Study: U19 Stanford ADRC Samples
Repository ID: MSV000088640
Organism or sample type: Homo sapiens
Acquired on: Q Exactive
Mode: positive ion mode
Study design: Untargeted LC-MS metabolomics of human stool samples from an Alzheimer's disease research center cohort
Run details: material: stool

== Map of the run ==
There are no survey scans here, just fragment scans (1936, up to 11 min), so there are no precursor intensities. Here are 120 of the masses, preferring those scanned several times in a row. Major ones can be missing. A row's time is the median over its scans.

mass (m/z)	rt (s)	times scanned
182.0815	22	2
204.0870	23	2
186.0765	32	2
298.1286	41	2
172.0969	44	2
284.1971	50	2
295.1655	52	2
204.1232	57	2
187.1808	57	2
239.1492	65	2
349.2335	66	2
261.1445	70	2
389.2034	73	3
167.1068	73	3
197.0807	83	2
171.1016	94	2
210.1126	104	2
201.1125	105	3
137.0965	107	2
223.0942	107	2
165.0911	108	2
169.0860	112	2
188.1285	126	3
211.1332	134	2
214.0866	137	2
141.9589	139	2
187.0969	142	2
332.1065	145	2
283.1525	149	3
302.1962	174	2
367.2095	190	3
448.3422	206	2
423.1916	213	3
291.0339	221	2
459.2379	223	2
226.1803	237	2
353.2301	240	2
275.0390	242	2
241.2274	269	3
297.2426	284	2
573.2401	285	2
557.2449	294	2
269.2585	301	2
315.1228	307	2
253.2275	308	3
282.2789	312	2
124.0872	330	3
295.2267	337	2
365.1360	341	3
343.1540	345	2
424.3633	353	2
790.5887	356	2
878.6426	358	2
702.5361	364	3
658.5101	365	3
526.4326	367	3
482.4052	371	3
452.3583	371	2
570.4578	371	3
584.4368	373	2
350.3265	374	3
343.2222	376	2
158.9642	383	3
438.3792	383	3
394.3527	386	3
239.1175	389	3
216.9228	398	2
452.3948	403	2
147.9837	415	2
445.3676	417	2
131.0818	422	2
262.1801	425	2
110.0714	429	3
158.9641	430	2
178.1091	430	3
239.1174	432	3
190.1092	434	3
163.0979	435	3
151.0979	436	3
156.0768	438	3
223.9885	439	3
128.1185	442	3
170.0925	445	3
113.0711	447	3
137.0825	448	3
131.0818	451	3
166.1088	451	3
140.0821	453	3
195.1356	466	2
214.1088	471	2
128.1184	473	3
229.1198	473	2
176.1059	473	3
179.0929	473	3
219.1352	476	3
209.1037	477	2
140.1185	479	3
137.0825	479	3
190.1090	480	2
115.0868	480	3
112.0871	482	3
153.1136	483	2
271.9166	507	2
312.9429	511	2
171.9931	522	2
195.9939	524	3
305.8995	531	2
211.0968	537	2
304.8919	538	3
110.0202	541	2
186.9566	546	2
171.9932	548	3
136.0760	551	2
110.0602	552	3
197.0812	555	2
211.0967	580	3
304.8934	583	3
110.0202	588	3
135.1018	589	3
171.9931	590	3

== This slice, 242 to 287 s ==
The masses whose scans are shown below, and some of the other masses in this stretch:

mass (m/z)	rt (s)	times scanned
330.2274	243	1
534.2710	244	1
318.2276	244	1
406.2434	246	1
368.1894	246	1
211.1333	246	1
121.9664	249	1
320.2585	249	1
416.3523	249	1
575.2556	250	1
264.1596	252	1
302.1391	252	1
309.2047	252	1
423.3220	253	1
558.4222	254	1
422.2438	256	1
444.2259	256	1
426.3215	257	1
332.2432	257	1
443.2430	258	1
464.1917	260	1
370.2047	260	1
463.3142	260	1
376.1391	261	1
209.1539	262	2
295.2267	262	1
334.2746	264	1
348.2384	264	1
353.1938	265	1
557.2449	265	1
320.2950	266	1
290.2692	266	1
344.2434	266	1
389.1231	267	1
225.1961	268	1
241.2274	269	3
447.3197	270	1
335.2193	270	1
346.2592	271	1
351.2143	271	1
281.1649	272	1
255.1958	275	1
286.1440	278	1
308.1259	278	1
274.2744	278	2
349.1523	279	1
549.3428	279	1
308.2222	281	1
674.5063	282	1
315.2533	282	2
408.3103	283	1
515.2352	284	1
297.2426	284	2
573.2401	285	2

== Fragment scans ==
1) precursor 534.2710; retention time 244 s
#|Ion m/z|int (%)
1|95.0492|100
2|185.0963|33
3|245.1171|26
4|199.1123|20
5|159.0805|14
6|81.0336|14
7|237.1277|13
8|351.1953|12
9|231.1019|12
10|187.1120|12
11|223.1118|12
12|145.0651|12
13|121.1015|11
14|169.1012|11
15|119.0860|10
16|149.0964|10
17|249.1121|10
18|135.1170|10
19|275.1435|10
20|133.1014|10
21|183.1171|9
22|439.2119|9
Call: C28H40NO9+; most likely C28H36O9 as [M+NH4]+. No structure assigned.

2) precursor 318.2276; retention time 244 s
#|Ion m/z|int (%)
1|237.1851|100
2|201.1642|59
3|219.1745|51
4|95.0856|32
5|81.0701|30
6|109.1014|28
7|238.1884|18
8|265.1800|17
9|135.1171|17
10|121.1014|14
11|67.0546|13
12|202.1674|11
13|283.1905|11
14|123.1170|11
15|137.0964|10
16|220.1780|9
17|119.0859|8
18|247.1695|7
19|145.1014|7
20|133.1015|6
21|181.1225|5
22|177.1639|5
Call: C16H32NO5+; most likely C16H28O5 as [M+NH4]+. No structure assigned.

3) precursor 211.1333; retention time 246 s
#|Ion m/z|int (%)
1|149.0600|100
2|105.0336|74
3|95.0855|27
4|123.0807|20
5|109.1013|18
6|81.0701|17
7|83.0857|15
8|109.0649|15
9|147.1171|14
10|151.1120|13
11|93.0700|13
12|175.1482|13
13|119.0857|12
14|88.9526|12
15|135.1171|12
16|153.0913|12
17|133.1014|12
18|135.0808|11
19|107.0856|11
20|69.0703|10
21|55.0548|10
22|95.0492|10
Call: The ion is C12H19O3+.

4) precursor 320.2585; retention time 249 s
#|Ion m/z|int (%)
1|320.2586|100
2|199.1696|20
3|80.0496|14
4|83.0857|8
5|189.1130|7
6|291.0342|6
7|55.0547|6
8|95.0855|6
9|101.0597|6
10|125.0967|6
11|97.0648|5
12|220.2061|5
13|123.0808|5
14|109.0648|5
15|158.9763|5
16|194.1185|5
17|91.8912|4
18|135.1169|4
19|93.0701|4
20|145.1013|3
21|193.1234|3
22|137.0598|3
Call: C20H34NO2+; most likely C20H34NO2 as [M]+. No structure assigned.

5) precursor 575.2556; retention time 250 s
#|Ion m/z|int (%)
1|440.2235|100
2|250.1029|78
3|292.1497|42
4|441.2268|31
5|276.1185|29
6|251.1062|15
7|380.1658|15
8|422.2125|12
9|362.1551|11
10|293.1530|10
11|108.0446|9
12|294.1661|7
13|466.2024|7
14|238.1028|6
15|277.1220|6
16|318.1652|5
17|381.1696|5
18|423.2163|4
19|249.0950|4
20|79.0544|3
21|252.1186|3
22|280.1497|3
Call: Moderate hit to para-Hydroxyatorvastatin, CC(C)c1c(C(=O)Nc2ccc(O)cc2)c(-c2ccccc2)c(-c2ccc(F)cc2)n1CCC(O)CC(O)CC(=O)O; C33H35FN2O6 as [M+H]+. The formula is firmer than the structure. Alternative with the same formula: ortho-Hydroxyatorvastatin (CC(C)c1c(C(=O)Nc2ccccc2O)c(-c2ccccc2)c(-c2ccc(F)cc2)n1CCC(O)CC(O)CC(=O)O).

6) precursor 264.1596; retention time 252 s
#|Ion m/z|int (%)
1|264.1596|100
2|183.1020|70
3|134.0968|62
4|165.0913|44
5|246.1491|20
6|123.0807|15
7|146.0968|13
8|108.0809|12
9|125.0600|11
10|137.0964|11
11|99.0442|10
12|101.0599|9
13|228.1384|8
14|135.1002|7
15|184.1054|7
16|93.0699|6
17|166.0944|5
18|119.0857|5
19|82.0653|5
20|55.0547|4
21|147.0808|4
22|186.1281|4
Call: The ion is C15H22NO3+.

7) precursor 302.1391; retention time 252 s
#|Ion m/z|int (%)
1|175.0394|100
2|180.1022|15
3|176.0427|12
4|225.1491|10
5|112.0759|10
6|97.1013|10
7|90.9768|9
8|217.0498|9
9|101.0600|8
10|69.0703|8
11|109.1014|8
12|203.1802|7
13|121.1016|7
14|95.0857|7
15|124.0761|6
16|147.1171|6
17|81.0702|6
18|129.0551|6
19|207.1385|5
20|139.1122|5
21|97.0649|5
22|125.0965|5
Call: Best ion formula, uncertain: C17H20NO4+.

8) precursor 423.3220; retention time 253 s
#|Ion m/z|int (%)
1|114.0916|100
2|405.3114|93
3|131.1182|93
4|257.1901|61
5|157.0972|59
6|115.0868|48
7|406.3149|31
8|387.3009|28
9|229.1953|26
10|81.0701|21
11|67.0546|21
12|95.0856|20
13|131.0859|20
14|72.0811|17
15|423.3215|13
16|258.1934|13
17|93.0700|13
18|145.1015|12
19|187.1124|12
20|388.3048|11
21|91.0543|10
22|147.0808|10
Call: C24H43N2O4+; most likely C24H42N2O4 as [M+H]+. No structure assigned.

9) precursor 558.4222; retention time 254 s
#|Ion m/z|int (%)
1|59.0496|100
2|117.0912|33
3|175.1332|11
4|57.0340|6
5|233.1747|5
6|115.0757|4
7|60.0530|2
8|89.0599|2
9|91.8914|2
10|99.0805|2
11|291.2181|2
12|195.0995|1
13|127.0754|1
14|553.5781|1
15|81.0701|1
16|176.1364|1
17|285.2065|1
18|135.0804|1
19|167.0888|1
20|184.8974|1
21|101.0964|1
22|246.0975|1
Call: [M+NH4]+ of C27H56O10: PPG (9), CC(O)COC(C)COC(C)COC(C)COC(C)COC(C)COC(C)COC(C)COC(C)CO. Likely class: Organooxygen compounds.
Structure candidates for C27H56O10 [M+NH4]+, most likely first: 0.96 PPG (9), CC(O)COC(C)COC(C)COC(C)COC(C)COC(C)COC(C)COC(C)COC(C)CO; 0.04 none of these

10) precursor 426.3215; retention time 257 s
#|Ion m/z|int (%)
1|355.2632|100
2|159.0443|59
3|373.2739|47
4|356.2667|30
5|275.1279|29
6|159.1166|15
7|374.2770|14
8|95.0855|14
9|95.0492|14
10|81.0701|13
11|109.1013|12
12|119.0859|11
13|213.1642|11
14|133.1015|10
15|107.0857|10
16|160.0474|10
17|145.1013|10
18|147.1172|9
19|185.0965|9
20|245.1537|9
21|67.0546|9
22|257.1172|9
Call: cholic acid, CC(CCC(=O)O)C1CCC2C3C(O)CC4CC(O)CCC4(C)C3CC(O)C12C or a close isomer (C24H40O5, [M+NH4]+). Likely class: Steroids and steroid derivatives.
Structure candidates for C24H40O5 [M+NH4]+, most likely first: 0.16 cholic acid, CC(CCC(=O)O)C1CCC2C3C(O)CC4CC(O)CCC4(C)C3CC(O)C12C; 0.11 CC(CCC(=O)O)C1CCC2C3C(O)CC4CC(O)CCC4(C)C3C(O)CC12C; 0.08 CC(CCC(=O)O)C1C(O)CC2C3C(O)CC4CCCCC4(C)C3CC(O)C21C; 0.08 avicholic acid, CC(CCC(=O)O)C1C(O)CC2C3C(O)CC4CC(O)CCC4(C)C3CCC21C; 0.07 Muricholic acid, CC(CCC(=O)O)C1CCC2C3C(O)C(O)C4CC(O)CCC4(C)C3CCC12C; 0.50 none of these

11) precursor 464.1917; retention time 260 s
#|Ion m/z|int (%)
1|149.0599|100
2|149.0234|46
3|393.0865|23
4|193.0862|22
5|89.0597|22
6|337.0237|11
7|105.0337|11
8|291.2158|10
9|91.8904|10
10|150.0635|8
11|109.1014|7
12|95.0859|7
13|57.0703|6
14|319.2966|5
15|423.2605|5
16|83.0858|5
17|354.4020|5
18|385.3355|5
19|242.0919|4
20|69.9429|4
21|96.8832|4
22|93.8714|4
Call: C23H30NO9+; most likely C23H26O9 as [M+NH4]+. No structure assigned. Likely class: Benzene and substituted derivatives.
Structure candidates for C23H26O9 [M+NH4]+, most likely first: 0.23 O=C(OCCOCCOC(=O)c1ccccc1C(=O)OCCOCCO)c1ccccc1 (in silico); 0.77 none of these

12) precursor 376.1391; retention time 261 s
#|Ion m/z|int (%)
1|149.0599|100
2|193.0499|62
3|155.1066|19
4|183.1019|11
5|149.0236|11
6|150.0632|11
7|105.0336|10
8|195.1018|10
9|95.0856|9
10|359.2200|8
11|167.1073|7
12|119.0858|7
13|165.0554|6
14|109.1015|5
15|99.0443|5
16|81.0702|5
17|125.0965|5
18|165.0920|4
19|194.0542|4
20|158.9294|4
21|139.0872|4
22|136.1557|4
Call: C19H22NO7+; most likely C19H18O7 as [M+NH4]+. No structure assigned. Likely class: Benzene and substituted derivatives.

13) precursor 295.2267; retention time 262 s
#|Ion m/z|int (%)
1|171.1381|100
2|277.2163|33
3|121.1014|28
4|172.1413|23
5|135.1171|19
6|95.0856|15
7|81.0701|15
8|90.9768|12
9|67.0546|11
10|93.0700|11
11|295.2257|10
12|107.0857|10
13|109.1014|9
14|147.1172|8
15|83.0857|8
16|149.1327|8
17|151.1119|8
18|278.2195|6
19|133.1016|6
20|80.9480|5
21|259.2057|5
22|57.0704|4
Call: The ion is C18H31O3+.

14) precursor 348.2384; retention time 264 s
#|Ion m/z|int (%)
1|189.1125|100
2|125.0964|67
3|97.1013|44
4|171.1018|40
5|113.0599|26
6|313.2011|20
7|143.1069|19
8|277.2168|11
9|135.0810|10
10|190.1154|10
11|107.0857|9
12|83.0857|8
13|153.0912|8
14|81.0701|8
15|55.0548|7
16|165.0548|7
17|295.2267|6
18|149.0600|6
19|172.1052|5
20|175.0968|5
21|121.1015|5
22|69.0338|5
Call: C17H34NO6+; most likely C17H30O6 as [M+NH4]+. No structure assigned. Likely class: Fatty Acyls.

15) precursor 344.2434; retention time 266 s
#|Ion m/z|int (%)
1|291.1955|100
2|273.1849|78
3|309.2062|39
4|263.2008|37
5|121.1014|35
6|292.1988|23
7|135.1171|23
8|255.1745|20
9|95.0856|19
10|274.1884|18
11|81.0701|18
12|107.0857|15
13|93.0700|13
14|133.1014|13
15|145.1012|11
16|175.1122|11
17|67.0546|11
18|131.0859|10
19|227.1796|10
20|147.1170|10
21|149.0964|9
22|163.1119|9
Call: C18H34NO5+; most likely C18H30O5 as [M+NH4]+. No structure assigned.

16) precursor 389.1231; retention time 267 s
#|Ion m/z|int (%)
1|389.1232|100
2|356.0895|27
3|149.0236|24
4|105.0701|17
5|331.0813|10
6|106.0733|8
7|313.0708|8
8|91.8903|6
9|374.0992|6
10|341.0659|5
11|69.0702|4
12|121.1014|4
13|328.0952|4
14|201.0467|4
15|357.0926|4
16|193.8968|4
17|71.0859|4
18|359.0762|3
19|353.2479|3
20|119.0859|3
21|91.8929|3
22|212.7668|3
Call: C20H21O8+; most likely C20H20O8 as [M+H]+. No structure assigned. Likely class: Flavonoids.
Structure candidates for C20H20O8 [M+H]+, most likely first: 0.07 Artemetin, COc1ccc(-c2oc3cc(OC)c(OC)c(O)c3c(=O)c2OC)cc1OC; 0.05 COc1ccccc1-c1oc2c(OC)c(O)c(OC)c(OC)c2c(=O)c1OC; 0.04 Umuhengerin, COc1cc(-c2cc(=O)c3c(O)c(OC)c(OC)cc3o2)cc(OC)c1OC; 0.04 COc1cc(OC)cc(-c2oc3cc(OC)c(O)c(OC)c3c(=O)c2OC)c1; 0.80 none of these

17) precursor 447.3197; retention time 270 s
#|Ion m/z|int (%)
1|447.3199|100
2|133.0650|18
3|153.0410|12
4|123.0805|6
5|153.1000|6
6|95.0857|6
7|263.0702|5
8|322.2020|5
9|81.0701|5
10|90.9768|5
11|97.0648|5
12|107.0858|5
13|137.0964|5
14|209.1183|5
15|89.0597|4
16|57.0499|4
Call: Low-mass fragments fit 123.0805 C8H11O+, 107.0858 C8H11+, 97.0648 C6H9O+, 95.0857 C7H11+, 81.0701 C6H9+. Formula: undetermined. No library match.

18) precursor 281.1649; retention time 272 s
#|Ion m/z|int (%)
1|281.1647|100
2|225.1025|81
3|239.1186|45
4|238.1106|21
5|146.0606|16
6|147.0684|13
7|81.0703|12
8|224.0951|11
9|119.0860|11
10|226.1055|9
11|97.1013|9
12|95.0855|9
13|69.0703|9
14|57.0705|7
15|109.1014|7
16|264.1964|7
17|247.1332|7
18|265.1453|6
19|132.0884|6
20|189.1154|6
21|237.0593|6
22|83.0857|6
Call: The ion is C18H21N2O+.

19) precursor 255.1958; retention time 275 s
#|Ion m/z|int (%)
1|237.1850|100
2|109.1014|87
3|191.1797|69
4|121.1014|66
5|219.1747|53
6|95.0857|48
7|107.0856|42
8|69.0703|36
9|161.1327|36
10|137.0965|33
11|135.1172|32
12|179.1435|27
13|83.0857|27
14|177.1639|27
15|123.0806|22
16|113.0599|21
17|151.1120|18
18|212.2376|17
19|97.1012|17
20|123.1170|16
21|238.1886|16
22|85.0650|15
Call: The ion is C15H27O3+.

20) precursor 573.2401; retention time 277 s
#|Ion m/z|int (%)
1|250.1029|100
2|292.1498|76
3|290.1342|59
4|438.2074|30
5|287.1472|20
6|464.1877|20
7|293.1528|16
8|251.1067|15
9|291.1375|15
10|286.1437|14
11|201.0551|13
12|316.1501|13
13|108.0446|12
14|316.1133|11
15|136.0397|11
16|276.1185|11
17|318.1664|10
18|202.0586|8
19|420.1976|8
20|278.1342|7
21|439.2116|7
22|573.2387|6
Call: C33H34FN2O6+; most likely C33H33FN2O6 as [M+H]+. No structure assigned.

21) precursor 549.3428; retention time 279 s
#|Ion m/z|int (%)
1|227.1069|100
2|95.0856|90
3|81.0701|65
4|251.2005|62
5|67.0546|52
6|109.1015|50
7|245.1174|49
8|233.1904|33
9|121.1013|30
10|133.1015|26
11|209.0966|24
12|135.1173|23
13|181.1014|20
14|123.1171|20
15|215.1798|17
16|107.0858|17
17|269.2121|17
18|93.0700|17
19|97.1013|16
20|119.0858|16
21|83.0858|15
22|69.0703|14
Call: Best ion formula, uncertain: C31H49O8+.

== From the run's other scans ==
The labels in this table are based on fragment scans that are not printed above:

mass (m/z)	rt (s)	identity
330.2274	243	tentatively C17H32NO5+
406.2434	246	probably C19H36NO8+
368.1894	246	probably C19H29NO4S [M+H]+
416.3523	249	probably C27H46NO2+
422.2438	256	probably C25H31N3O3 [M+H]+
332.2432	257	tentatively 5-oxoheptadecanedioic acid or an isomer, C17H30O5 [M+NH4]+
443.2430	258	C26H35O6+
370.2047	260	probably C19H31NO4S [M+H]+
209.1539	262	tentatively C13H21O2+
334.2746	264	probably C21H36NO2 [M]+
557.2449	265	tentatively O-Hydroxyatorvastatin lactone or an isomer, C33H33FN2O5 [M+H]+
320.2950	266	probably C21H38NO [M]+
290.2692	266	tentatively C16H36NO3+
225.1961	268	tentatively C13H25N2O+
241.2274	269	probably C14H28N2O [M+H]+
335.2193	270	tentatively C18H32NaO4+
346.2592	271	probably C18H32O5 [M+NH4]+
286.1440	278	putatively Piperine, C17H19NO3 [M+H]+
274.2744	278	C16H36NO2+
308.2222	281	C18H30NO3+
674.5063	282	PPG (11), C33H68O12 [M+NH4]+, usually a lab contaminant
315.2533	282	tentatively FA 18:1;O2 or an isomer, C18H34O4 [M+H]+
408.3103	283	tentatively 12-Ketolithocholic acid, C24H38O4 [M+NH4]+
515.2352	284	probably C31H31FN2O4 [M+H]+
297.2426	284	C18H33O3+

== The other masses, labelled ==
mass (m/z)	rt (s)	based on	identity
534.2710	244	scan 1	probably C28H36O9 [M+NH4]+
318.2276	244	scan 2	probably C16H28O5 [M+NH4]+
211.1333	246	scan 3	C12H19O3+
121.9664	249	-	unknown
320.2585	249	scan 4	probably C20H34NO2 [M]+
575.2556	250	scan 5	tentatively para-Hydroxyatorvastatin or an isomer, C33H35FN2O6 [M+H]+
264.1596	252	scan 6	C15H22NO3+
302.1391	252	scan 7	tentatively C17H20NO4+
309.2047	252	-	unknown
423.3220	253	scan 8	probably C24H42N2O4 [M+H]+
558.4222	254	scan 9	PPG (9), C27H56O10 [M+NH4]+, usually a lab contaminant
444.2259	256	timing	probably [M+Na]+ of the molecule that gives 422.2438 (C25H31N3O3)
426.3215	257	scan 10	cholic acid or an isomer, C24H40O5 [M+NH4]+
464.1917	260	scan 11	probably C23H26O9 [M+NH4]+
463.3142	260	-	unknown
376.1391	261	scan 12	probably C19H18O7 [M+NH4]+
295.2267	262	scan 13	C18H31O3+
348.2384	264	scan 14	probably C17H30O6 [M+NH4]+
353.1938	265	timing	probably [M+Na]+ of the molecule that gives 348.2384 (C17H30O6)
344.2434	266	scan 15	probably C18H30O5 [M+NH4]+
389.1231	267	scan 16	probably C20H20O8 [M+H]+
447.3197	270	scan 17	unknown
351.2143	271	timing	probably [M+Na]+ of the molecule that gives 346.2592 (C18H32O5)
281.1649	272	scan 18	C18H21N2O+
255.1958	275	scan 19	C15H27O3+
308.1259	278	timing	probably [M+Na]+ of the molecule that gives 286.1440 (putatively Piperine)
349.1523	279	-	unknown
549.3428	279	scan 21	tentatively C31H49O8+
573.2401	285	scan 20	probably C33H33FN2O6 [M+H]+

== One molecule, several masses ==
- At 256 s, 2 masses probably come from one molecule, C25H31N3O3: 422.2438 [M+H]+ and 444.2259 [M+Na]+.
- At 264 s, 2 masses probably come from one molecule, C17H30O6: 348.2384 [M+NH4]+ and 353.1938 [M+Na]+.
- At 271 s, 2 masses probably come from one molecule, C18H32O5: 346.2592 [M+NH4]+ and 351.2143 [M+Na]+.
- At 278 s, 2 masses probably come from one molecule, putatively Piperine (C17H19NO3): 286.1440 [M+H]+ and 308.1259 [M+Na]+.